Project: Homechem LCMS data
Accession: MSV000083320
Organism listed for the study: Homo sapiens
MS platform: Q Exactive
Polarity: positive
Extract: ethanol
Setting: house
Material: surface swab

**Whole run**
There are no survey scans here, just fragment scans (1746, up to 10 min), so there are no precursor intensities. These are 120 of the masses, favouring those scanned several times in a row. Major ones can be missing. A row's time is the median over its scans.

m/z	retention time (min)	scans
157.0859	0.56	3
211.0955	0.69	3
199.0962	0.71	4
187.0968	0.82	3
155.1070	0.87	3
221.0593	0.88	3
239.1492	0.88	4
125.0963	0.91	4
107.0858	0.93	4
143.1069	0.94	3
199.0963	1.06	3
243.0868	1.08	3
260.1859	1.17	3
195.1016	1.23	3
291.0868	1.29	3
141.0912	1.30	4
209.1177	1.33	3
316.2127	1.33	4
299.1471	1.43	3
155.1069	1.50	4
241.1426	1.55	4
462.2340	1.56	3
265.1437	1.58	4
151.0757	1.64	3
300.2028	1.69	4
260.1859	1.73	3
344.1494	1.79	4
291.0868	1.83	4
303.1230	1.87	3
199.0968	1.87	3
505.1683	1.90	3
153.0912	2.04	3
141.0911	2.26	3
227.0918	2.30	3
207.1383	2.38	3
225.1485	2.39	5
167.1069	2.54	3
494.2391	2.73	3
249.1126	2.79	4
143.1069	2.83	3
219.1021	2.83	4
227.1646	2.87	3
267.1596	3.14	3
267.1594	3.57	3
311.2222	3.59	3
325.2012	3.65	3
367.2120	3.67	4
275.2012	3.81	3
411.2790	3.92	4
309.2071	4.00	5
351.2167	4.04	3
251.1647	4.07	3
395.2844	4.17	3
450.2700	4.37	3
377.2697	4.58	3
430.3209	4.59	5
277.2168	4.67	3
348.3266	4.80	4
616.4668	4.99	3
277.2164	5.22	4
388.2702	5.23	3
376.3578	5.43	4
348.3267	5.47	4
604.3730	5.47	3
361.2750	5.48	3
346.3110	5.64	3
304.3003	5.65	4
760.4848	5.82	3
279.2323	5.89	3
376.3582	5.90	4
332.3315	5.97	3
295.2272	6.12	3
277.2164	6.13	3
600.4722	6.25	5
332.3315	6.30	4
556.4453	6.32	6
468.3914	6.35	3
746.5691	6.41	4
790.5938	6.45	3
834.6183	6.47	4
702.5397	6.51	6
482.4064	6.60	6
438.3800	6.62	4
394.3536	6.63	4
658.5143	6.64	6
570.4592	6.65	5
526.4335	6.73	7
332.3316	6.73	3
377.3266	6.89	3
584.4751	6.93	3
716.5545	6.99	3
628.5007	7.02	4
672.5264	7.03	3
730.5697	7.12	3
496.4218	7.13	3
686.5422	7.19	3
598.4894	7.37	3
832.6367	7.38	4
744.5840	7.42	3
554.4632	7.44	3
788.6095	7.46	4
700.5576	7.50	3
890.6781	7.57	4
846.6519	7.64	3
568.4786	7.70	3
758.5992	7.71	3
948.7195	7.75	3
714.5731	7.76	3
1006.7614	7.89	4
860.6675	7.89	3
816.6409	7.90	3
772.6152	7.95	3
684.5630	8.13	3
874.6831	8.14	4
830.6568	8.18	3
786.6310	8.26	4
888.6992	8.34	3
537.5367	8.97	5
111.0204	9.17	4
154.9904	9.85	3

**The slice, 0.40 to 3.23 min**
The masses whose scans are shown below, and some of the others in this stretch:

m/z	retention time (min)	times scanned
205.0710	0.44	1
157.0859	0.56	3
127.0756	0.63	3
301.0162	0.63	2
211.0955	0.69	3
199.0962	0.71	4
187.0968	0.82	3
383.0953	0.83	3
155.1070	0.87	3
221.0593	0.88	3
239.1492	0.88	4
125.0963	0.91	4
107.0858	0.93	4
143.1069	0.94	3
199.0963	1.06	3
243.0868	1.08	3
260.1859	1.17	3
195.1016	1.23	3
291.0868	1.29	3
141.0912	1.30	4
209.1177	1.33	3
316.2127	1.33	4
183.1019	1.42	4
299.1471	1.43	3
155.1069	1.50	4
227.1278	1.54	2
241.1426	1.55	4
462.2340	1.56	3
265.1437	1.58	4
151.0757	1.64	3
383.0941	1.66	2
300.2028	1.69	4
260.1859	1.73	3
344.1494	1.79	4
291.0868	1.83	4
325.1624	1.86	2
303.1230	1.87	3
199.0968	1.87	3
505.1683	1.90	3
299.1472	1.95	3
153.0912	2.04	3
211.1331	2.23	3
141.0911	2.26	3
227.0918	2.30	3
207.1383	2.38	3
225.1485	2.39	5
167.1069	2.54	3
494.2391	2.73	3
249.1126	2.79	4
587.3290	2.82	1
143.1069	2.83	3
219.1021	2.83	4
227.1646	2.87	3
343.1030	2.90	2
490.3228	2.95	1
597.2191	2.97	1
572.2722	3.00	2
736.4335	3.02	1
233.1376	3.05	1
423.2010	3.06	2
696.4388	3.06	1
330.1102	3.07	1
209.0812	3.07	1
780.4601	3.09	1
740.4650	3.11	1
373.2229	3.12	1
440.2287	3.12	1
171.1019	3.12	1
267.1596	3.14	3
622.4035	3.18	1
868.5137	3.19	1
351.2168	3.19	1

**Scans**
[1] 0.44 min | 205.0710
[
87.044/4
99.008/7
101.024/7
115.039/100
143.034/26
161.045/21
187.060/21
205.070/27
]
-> Composition C8H13O6+; not identified further. Confidence 1.00.
Ranked candidates: bis(2-hydroxyethyl) 2-hydroxybutanedioate, O=C(CC(O)C(=O)OCCO)OCCO as [M+H-H2O]+: 0.07 | bis(2-hydroxyethyl) 2-methylidenepropanedioate, C=C(C(=O)OCCO)C(=O)OCCO as [M+H]+: 0.04 | bis(2-hydroxyethyl) (E)-but-2-enedioate, O=C(C=CC(=O)OCCO)OCCO as [M+H]+: 0.04 | something else: 0.85
Peaks: 87.044 C4H7O2+ | 99.008 C4H3O3+ | 101.024 C4H5O3+ | 115.039 C5H7O3+ | 143.034 C6H7O4+ | 161.045 C6H9O5+ | 187.060 C8H11O5+ | 205.070 C8H13O6+ precursor

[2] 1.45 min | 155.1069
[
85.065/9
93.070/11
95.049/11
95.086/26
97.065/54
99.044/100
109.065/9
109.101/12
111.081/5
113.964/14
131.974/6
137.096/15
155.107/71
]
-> Composition C9H15O2+; not identified further. Confidence 1.00.
Peaks: 85.065 C5H9O+ | 93.070 C7H9+ | 95.049 C6H7O+ | 95.086 C7H11+ | 97.065 C6H9O+ | 99.044 C5H7O2+ | 109.065 C7H9O+ | 109.101 C8H13+ | 111.081 C7H11O+ | 137.096 C9H13O+ | 155.107 C9H15O2+ precursor

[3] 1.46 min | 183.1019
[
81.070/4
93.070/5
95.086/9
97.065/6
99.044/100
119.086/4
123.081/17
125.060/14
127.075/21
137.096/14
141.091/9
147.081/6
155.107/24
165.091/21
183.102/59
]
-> Composition C10H15O3+; not identified further. Confidence 1.00.
Peaks: 81.070 C6H9+ | 93.070 C7H9+ | 95.086 C7H11+ | 97.065 C6H9O+ | 99.044 C5H7O2+ | 119.086 C9H11+ | 123.081 C8H11O+ | 125.060 C7H9O2+ | 127.075 C7H11O2+ | 137.096 C9H13O+ | 141.091 C8H13O2+ | 147.081 C10H11O+ | 155.107 C9H15O2+ | 165.091 C10H13O2+ | 183.102 C10H15O3+ precursor

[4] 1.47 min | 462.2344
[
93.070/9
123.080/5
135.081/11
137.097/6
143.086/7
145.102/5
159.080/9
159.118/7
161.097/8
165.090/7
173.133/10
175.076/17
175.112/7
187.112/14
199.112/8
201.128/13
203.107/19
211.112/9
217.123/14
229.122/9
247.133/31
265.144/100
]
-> Likely formula C21H32O10 ([M+NH4]+, ion C21H36NO10+). Confidence 0.96. Class: Prenol lipids.
Ranked candidates for C21H32O10 [M+NH4]+: dihydrophaseic acid 4-O-glucoside, CC(C=CC1(O)C2(C)COC1(C)CC(OC1OC(CO)C(O)C(O)C1O)C2)=CC(=O)O: 0.27 | CC1C2(OC3OC(CO)C(O)C(O)C3O)CC34CC(=O)OC3(CC(O)C4C)C1(C)CO2: 0.05 | something else: 0.68
Peaks: 93.070 C7H9+ | 123.080 C8H11O+ | 135.081 C9H11O+ | 137.097 C9H13O+ | 143.086 C11H11+ | 145.102 C11H13+ | 159.080 C11H11O+ | 159.118 C12H15+ | 161.097 C11H13O+ | 165.090 C10H13O2+ | 173.133 C13H17+ | 175.076 C11H11O2+ | 175.112 C12H15O+ | 187.112 C13H15O+ | 199.112 C14H15O+ | 201.128 C14H17O+ | 203.107 C13H15O2+ | 211.112 C15H15O+ | 217.123 C14H17O2+ | 229.122 C15H17O2+ | 247.133 C15H19O3+ | 265.144 C15H21O4+

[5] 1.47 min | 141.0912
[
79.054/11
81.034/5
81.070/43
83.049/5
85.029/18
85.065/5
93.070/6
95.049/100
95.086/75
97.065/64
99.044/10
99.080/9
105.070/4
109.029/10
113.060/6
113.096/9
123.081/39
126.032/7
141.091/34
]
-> Composition C8H13O2+; not identified further. Confidence 1.00.
Ranked candidates: 3-(oxan-2-yl)propanoic acid, O=C(O)CCC1CCCCO1 as [M+H-H2O]+: 0.11 | Dimedone, CC1(C)CC(=O)CC(=O)C1 as [M+H]+: 0.10 | 5-(1-hydroxy-2-methylpropyl)oxolan-2-one, CC(C)C(O)C1CCC(=O)O1 as [M+H-H2O]+: 0.06 | something else: 0.73
Peaks: 79.054 C6H7+ | 81.034 C5H5O+ | 81.070 C6H9+ | 83.049 C5H7O+ | 85.029 C4H5O2+ | 85.065 C5H9O+ | 93.070 C7H9+ | 95.049 C6H7O+ | 95.086 C7H11+ | 97.065 C6H9O+ | 99.044 C5H7O2+ | 99.080 C6H11O+ | 105.070 C8H9+ | 113.060 C6H9O2+ | 113.096 C7H13O+ | 123.081 C8H11O+ | 141.091 C8H13O2+ precursor

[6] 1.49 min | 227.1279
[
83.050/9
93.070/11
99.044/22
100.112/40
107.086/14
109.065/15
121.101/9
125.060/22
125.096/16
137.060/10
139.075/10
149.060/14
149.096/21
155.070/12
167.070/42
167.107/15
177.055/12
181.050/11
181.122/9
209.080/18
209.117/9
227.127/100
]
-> Composition C12H19O4+; not identified further. Confidence 0.93.
Peaks: 83.050 C5H7O+ | 93.070 C7H9+ | 99.044 C5H7O2+ | 107.086 C8H11+ | 109.065 C7H9O+ | 121.101 C9H13+ | 125.060 C7H9O2+ | 125.096 C8H13O+ | 137.060 C8H9O2+ | 139.075 C8H11O2+ | 149.060 C9H9O2+ | 149.096 C10H13O+ | 155.070 C8H11O3+ | 167.070 C9H11O3+ | 167.107 C10H15O2+ | 181.122 C11H17O2+ | 209.117 C12H17O3+ | 227.127 C12H19O4+ precursor

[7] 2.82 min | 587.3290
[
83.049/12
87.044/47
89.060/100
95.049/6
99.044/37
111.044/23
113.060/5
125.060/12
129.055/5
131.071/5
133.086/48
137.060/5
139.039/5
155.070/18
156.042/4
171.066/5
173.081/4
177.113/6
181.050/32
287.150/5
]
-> Composition C26H51O14+; not identified further. Confidence 0.97.
Peaks: 83.049 C5H7O+ | 87.044 C4H7O2+ | 89.060 C4H9O2+ | 95.049 C6H7O+ | 99.044 C5H7O2+ | 111.044 C6H7O2+ | 113.060 C6H9O2+ | 125.060 C7H9O2+ | 129.055 C6H9O3+ | 131.071 C6H11O3+ | 133.086 C6H13O3+ | 137.060 C8H9O2+ | 139.039 C7H7O3+ | 155.070 C8H11O3+ | 171.066 C8H11O4+ | 173.081 C8H13O4+ | 177.113 C8H17O4+ | 181.050 C9H9O4+ | 287.150 C14H23O6+

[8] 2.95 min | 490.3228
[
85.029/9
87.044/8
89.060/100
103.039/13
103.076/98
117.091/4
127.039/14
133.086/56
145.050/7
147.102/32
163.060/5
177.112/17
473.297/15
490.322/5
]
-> Likely COCCOCCOCCOCCOCCOCCOCCOCCOCCOCCO (C21H44O11, [M+NH4]+). Confidence 0.74. Class: Organooxygen compounds.
Ranked candidates for C21H44O11 [M+NH4]+: COCCOCCOCCOCCOCCOCCOCCOCCOCCOCCO: 0.74 | something else: 0.26
Peaks: 85.029 C4H5O2+ | 87.044 C4H7O2+ | 89.060 C4H9O2+ | 103.039 C4H7O3+ | 103.076 C5H11O2+ | 117.091 C6H13O2+ | 127.039 C6H7O3+ | 133.086 C6H13O3+ | 145.050 C6H9O4+ | 147.102 C7H15O3+ | 163.060 C6H11O5+ | 177.112 C8H17O4+ | 473.297 C21H45O11+ | 490.322 C21H48NO11+ precursor

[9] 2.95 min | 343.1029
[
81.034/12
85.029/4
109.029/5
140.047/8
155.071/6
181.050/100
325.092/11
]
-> Tentatively COc1cc(C(=O)OCC2OC(O)C(O)C(O)C2O)cc(OC)c1O or a related isomer (C15H20O10, [M+H-H2O]+). Confidence 0.59. Class: Tannins.
Peaks: 81.034 C5H5O+ | 85.029 C4H5O2+ | 109.029 C6H5O2+ | 155.071 C8H11O3+ | 181.050 C9H9O4+ | 325.092 C15H17O8+

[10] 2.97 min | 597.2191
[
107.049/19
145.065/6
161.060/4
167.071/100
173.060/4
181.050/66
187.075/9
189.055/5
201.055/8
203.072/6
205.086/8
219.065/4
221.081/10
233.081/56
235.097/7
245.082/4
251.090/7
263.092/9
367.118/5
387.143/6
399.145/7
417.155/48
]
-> Tentatively COc1cc(C(=O)C2COC(c3cc(OC)c(OC4OC(CO)C(O)C(O)C4O)c(OC)c3)C2CO)cc(OC)c1O or a related isomer (C28H36O14, [M+H]+). Confidence 0.51. Class: Lignan glycosides.
Peaks: 107.049 C7H7O+ | 145.065 C10H9O+ | 161.060 C10H9O2+ | 167.071 C9H11O3+ | 173.060 C11H9O2+ | 181.050 C9H9O4+ | 187.075 C12H11O2+ | 189.055 C11H9O3+ | 201.055 C12H9O3+ | 205.086 C12H13O3+ | 219.065 C12H11O4+ | 221.081 C12H13O4+ | 233.081 C13H13O4+ | 235.097 C13H15O4+ | 245.082 C14H13O4+ | 263.092 C14H15O5+ | 399.145 C22H23O7+ | 417.155 C22H25O8+

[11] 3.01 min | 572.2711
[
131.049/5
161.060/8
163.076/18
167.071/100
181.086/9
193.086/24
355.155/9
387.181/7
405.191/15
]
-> Tentatively Ssioriside, COc1cc(CC(CO)C(COC2OCC(O)C(O)C2O)Cc2cc(OC)c(O)c(OC)c2)cc(OC)c1O or a related isomer (C27H38O12, [M+NH4]+). Confidence 0.69. Class: Lignan glycosides.
Peaks: 131.049 C9H7O+ | 161.060 C10H9O2+ | 163.076 C10H11O2+ | 167.071 C9H11O3+ | 181.086 C10H13O3+ | 193.086 C11H13O3+ | 405.191 C22H29O7+

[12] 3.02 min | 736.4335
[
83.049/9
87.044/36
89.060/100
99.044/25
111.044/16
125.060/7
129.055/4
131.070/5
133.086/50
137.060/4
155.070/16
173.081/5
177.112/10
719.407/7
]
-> Likely formula C32H62O17 ([M+NH4]+, ion C32H66NO17+). Confidence 0.88.
Ranked candidates for C32H62O17 [M+NH4]+: OCCOCCOCCOCCOCCOCCOCCOC1COC2C(OCCOCCOCCOCCOCCOCCO)COC12 (in silico): 0.12 | something else: 0.88
Peaks: 83.049 C5H7O+ | 87.044 C4H7O2+ | 89.060 C4H9O2+ | 99.044 C5H7O2+ | 111.044 C6H7O2+ | 125.060 C7H9O2+ | 129.055 C6H9O3+ | 131.070 C6H11O3+ | 133.086 C6H13O3+ | 137.060 C8H9O2+ | 155.070 C8H11O3+ | 173.081 C8H13O4+ | 177.112 C8H17O4+ | 719.407 C32H63O17+

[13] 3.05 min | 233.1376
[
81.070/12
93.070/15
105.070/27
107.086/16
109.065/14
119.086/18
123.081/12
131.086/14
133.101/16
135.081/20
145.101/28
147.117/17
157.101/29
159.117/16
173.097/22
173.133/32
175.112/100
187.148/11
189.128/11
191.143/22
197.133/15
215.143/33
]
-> Composition C11H21O5+; not identified further. This ion alone may not settle the call.

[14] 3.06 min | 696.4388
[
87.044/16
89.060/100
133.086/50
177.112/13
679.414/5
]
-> Likely HO-PEG15-OH, OCCOCCOCCOCCOCCOCCOCCOCCOCCOCCOCCOCCOCCOCCOCCO (C30H62O16, [M+NH4]+). Confidence 0.89.
Ranked candidates for C30H62O16 [M+NH4]+: HO-PEG15-OH, OCCOCCOCCOCCOCCOCCOCCOCCOCCOCCOCCOCCOCCOCCOCCO: 0.89 | something else: 0.11
Peaks: 87.044 C4H7O2+ | 89.060 C4H9O2+ | 133.086 C6H13O3+ | 177.112 C8H17O4+ | 679.414 C30H63O16+

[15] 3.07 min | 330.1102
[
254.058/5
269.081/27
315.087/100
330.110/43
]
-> Reads as metal adduct ion. Confidence 0.59.

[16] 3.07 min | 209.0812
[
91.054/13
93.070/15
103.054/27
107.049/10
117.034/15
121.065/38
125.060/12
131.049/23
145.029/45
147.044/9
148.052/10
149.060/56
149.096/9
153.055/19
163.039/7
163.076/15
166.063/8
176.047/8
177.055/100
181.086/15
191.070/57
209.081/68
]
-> Tentatively Sinapaldehyde, COc1cc(C=CC=O)cc(OC)c1O (C11H12O4, [M+H]+). Confidence 0.64.
Ranked candidates for C11H12O4 [M+H]+: Sinapaldehyde, COc1cc(C=CC=O)cc(OC)c1O: 0.64 | 6,8-dimethoxy-2H-chromen-7-ol, COc1cc2c(c(OC)c1O)OCC=C2: 0.05 | C=CCC1=CC(=O)C(OC)=C(OC)C1=O (in silico): 0.03 | something else: 0.28
Peaks: 91.054 C7H7+ | 93.070 C7H9+ | 103.054 C8H7+ | 107.049 C7H7O+ | 117.034 C8H5O+ | 121.065 C8H9O+ | 125.060 C7H9O2+ | 131.049 C9H7O+ | 145.029 C9H5O2+ | 147.044 C9H7O2+ | 149.060 C9H9O2+ | 153.055 C8H9O3+ | 163.039 C9H7O3+ | 163.076 C10H11O2+ | 177.055 C10H9O3+ | 181.086 C10H13O3+ | 191.070 C11H11O3+ | 209.081 C11H13O4+ precursor

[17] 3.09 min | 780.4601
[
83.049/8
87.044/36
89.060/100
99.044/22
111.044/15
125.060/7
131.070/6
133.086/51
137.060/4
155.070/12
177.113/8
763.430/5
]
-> By mass alone: 155.070 C8H11O3+, 133.086 C6H13O3+, 131.070 C6H11O3+, 125.060 C7H9O2+, 111.044 C6H7O2+, 99.044 C5H7O2+, 89.060 C4H9O2+, 87.044 C4H7O2+, 83.049 C5H7O+. Formula: undetermined. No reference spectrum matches.

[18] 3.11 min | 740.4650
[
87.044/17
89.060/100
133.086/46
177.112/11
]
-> Likely HO-PEG16-OH, OCCOCCOCCOCCOCCOCCOCCOCCOCCOCCOCCOCCOCCOCCOCCOCCO (C32H66O17, [M+NH4]+). Confidence 0.84.
Ranked candidates for C32H66O17 [M+NH4]+: HO-PEG16-OH, OCCOCCOCCOCCOCCOCCOCCOCCOCCOCCOCCOCCOCCOCCOCCOCCO: 0.84 | something else: 0.16
Peaks: 87.044 C4H7O2+ | 89.060 C4H9O2+ | 133.086 C6H13O3+ | 177.112 C8H17O4+

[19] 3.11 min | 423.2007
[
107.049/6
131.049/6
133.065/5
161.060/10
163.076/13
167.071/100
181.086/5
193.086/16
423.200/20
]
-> Tentatively 5,5'-Dimethoxysecoisolariciresinol, COc1cc(CC(CO)C(CO)Cc2cc(OC)c(O)c(OC)c2)cc(OC)c1O (C22H30O8, [M+H]+). Confidence 0.56. Class: Dibenzylbutane lignans.
Ranked candidates for C22H30O8 [M+H]+: 5,5'-Dimethoxysecoisolariciresinol, COc1cc(CC(CO)C(CO)Cc2cc(OC)c(O)c(OC)c2)cc(OC)c1O: 0.56 | COc1cc(CC(O)C(O)CC(O)CCc2cc(OC)c(O)c(OC)c2)ccc1O: 0.04 | something else: 0.40
Peaks: 107.049 C7H7O+ | 131.049 C9H7O+ | 133.065 C9H9O+ | 161.060 C10H9O2+ | 163.076 C10H11O2+ | 167.071 C9H11O3+ | 181.086 C10H13O3+ | 193.086 C11H13O3+ | 423.200 C22H31O8+ precursor

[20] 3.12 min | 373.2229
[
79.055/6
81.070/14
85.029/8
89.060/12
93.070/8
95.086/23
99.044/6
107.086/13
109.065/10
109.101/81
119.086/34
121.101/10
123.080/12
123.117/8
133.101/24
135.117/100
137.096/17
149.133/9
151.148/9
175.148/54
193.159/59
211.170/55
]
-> Likely formula C19H32O7 ([M+H]+, ion C19H33O7+). Confidence 0.96. Class: Fatty Acyls.
Ranked candidates for C19H32O7 [M+H]+: CC1=CC(=O)CC(C)(C)C1CCC(C)OC1OC(CO)C(O)C(O)C1O: 0.12 | something else: 0.88
Peaks: 79.055 C6H7+ | 81.070 C6H9+ | 85.029 C4H5O2+ | 89.060 C4H9O2+ | 93.070 C7H9+ | 95.086 C7H11+ | 99.044 C5H7O2+ | 107.086 C8H11+ | 109.065 C7H9O+ | 109.101 C8H13+ | 119.086 C9H11+ | 121.101 C9H13+ | 123.080 C8H11O+ | 123.117 C9H15+ | 133.101 C10H13+ | 135.117 C10H15+ | 137.096 C9H13O+ | 149.133 C11H17+ | 151.148 C11H19+ | 175.148 C13H19+ | 193.159 C13H21O+ | 211.170 C13H23O2+

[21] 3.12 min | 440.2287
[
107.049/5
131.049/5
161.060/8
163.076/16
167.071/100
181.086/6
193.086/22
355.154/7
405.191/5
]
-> Elutes with scan 19, and the two masses fit one molecule, C22H30O8, as [M+H]+ there and [M+NH4]+ here. Tentatively 5,5'-Dimethoxysecoisolariciresinol, COc1cc(CC(CO)C(CO)Cc2cc(OC)c(O)c(OC)c2)cc(OC)c1O (C22H30O8, [M+NH4]+). Confidence 0.54. Class: Dibenzylbutane lignans.
Ranked candidates for C22H30O8 [M+NH4]+: 5,5'-Dimethoxysecoisolariciresinol, COc1cc(CC(CO)C(CO)Cc2cc(OC)c(O)c(OC)c2)cc(OC)c1O: 0.54 | something else: 0.46
Peaks: 107.049 C7H7O+ | 131.049 C9H7O+ | 161.060 C10H9O2+ | 163.076 C10H11O2+ | 167.071 C9H11O3+ | 181.086 C10H13O3+ | 193.086 C11H13O3+ | 355.154 C21H23O5+ | 405.191 C22H29O7+

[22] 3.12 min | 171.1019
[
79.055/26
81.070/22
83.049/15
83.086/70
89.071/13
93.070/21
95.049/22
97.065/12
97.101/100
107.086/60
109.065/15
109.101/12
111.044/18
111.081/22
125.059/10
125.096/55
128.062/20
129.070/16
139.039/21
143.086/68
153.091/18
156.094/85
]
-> Likely formula C9H14O3 ([M+H]+, ion C9H15O3+). Confidence 0.76.
Peaks: 79.055 C6H7+ | 81.070 C6H9+ | 83.049 C5H7O+ | 83.086 C6H11+ | 93.070 C7H9+ | 95.049 C6H7O+ | 97.065 C6H9O+ | 97.101 C7H13+ | 107.086 C8H11+ | 109.065 C7H9O+ | 109.101 C8H13+ | 111.044 C6H7O2+ | 111.081 C7H11O+ | 125.059 C7H9O2+ | 125.096 C8H13O+ | 153.091 C9H13O2+

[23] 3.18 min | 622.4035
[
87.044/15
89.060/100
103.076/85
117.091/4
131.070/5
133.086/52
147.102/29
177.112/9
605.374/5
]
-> Tentatively COCCOCCOCCOCCOCCOCCOCCOCCOCCOCCOCCOCCOCCO (C27H56O14, [M+NH4]+). Confidence 0.64.
Ranked candidates for C27H56O14 [M+NH4]+: COCCOCCOCCOCCOCCOCCOCCOCCOCCOCCOCCOCCOCCO: 0.64 | something else: 0.36
Peaks: 87.044 C4H7O2+ | 89.060 C4H9O2+ | 103.076 C5H11O2+ | 117.091 C6H13O2+ | 131.070 C6H11O3+ | 133.086 C6H13O3+ | 147.102 C7H15O3+ | 177.112 C8H17O4+ | 605.374 C27H57O14+

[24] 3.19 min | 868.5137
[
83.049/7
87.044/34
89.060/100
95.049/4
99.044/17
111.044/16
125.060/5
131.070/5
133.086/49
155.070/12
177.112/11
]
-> By mass alone: 155.070 C8H11O3+, 133.086 C6H13O3+, 131.070 C6H11O3+, 125.060 C7H9O2+, 111.044 C6H7O2+, 99.044 C5H7O2+, 89.060 C4H9O2+, 87.044 C4H7O2+, 83.049 C5H7O+. Formula: undetermined. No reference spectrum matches.

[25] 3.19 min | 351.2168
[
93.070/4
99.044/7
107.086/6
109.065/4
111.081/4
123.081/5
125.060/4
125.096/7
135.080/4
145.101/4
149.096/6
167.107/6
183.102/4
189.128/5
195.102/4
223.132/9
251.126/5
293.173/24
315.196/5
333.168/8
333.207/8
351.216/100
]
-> Composition C20H31O5+; not identified further. Confidence 1.00.
Peaks: 93.070 C7H9+ | 99.044 C5H7O2+ | 107.086 C8H11+ | 109.065 C7H9O+ | 111.081 C7H11O+ | 123.081 C8H11O+ | 125.060 C7H9O2+ | 125.096 C8H13O+ | 135.080 C9H11O+ | 145.101 C11H13+ | 149.096 C10H13O+ | 167.107 C10H15O2+ | 183.102 C10H15O3+ | 189.128 C13H17O+ | 195.102 C11H15O3+ | 315.196 C20H27O3+ | 333.207 C20H29O4+ | 351.216 C20H31O5+ precursor

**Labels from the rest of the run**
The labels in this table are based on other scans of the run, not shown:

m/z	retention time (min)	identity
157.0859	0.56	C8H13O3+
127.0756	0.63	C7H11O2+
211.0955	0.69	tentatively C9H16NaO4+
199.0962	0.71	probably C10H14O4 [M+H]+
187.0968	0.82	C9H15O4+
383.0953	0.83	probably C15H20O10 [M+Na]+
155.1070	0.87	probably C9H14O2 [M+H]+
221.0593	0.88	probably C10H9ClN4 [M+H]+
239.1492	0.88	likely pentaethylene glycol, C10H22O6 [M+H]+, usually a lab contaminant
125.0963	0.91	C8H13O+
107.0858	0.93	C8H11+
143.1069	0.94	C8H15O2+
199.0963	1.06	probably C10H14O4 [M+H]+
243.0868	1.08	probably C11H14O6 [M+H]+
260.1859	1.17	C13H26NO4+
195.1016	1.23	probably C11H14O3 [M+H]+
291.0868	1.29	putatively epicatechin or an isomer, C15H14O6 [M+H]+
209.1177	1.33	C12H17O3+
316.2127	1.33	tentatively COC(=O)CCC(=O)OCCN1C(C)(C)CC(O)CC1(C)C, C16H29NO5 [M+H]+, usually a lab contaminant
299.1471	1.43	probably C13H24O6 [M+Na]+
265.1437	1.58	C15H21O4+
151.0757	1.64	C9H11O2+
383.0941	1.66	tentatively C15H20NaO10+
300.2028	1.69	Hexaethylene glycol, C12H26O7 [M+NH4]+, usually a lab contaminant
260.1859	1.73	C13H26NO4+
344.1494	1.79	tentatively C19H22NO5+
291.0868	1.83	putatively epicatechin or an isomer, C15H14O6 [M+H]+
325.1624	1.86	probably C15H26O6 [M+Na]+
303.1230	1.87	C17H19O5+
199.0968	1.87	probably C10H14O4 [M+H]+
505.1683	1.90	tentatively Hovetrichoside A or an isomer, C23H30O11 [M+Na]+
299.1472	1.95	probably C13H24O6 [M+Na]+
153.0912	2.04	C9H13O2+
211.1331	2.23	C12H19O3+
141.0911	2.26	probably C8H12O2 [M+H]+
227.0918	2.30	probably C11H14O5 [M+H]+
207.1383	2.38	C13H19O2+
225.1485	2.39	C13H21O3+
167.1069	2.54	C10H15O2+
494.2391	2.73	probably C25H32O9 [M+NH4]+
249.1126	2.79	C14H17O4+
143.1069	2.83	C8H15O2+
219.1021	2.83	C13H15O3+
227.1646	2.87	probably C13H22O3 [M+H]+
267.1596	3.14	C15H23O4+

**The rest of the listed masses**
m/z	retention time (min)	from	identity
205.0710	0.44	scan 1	C8H13O6+
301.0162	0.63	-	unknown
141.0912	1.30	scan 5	C8H13O2+
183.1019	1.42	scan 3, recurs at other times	C10H15O3+ (perhaps background, or a peak's tail)
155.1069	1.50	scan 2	C9H15O2+
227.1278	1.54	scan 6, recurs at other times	C12H19O4+ (perhaps background, or a peak's tail)
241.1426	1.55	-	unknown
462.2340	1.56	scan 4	probably C21H32O10 [M+NH4]+
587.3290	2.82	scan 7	C26H51O14+
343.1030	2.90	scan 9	tentatively COc1cc(C(=O)OCC2OC(O)C(O)C(O)C2O)cc(OC)c1O or an isomer, C15H20O10 [M+H-H2O]+
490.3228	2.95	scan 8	likely COCCOCCOCCOCCOCCOCCOCCOCCOCCOCCO, C21H44O11 [M+NH4]+, usually a lab contaminant
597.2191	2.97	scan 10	tentatively COc1cc(C(=O)C2COC(c3cc(OC)c(OC4OC(CO)C(O)C(O)C4O)c(OC)c3)C2CO)cc(OC)c1O or an isomer, C28H36O14 [M+H]+
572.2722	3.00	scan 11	tentatively Ssioriside or an isomer, C27H38O12 [M+NH4]+
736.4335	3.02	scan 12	probably C32H62O17 [M+NH4]+, in a PEG-type series, so probably a contaminant
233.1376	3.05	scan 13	probably C11H21O5+
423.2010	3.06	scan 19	tentatively 5,5'-Dimethoxysecoisolariciresinol, C22H30O8 [M+H]+
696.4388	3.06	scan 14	likely HO-PEG15-OH, C30H62O16 [M+NH4]+, usually a lab contaminant
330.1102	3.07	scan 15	probably a metal adduct ion
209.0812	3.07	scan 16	tentatively Sinapaldehyde, C11H12O4 [M+H]+
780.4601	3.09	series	probably a PEG-type polymer or detergent, in a series with steps of C2H4O
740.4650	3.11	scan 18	likely HO-PEG16-OH, C32H66O17 [M+NH4]+, usually a lab contaminant
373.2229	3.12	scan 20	probably C19H32O7 [M+H]+
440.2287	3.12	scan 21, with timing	probably [M+NH4]+ of the molecule that gives 423.2010 (tentatively 5,5'-Dimethoxysecoisolariciresinol)
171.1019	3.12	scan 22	probably C9H14O3 [M+H]+
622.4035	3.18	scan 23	tentatively COCCOCCOCCOCCOCCOCCOCCOCCOCCOCCOCCOCCOCCO, C27H56O14 [M+NH4]+, usually a lab contaminant
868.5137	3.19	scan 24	unknown
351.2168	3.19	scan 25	C20H31O5+

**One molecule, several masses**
- At 3.06 min, 2 masses probably come from one molecule, tentatively 5,5'-Dimethoxysecoisolariciresinol (C22H30O8): 423.2010 [M+H]+ and 440.2287 [M+NH4]+.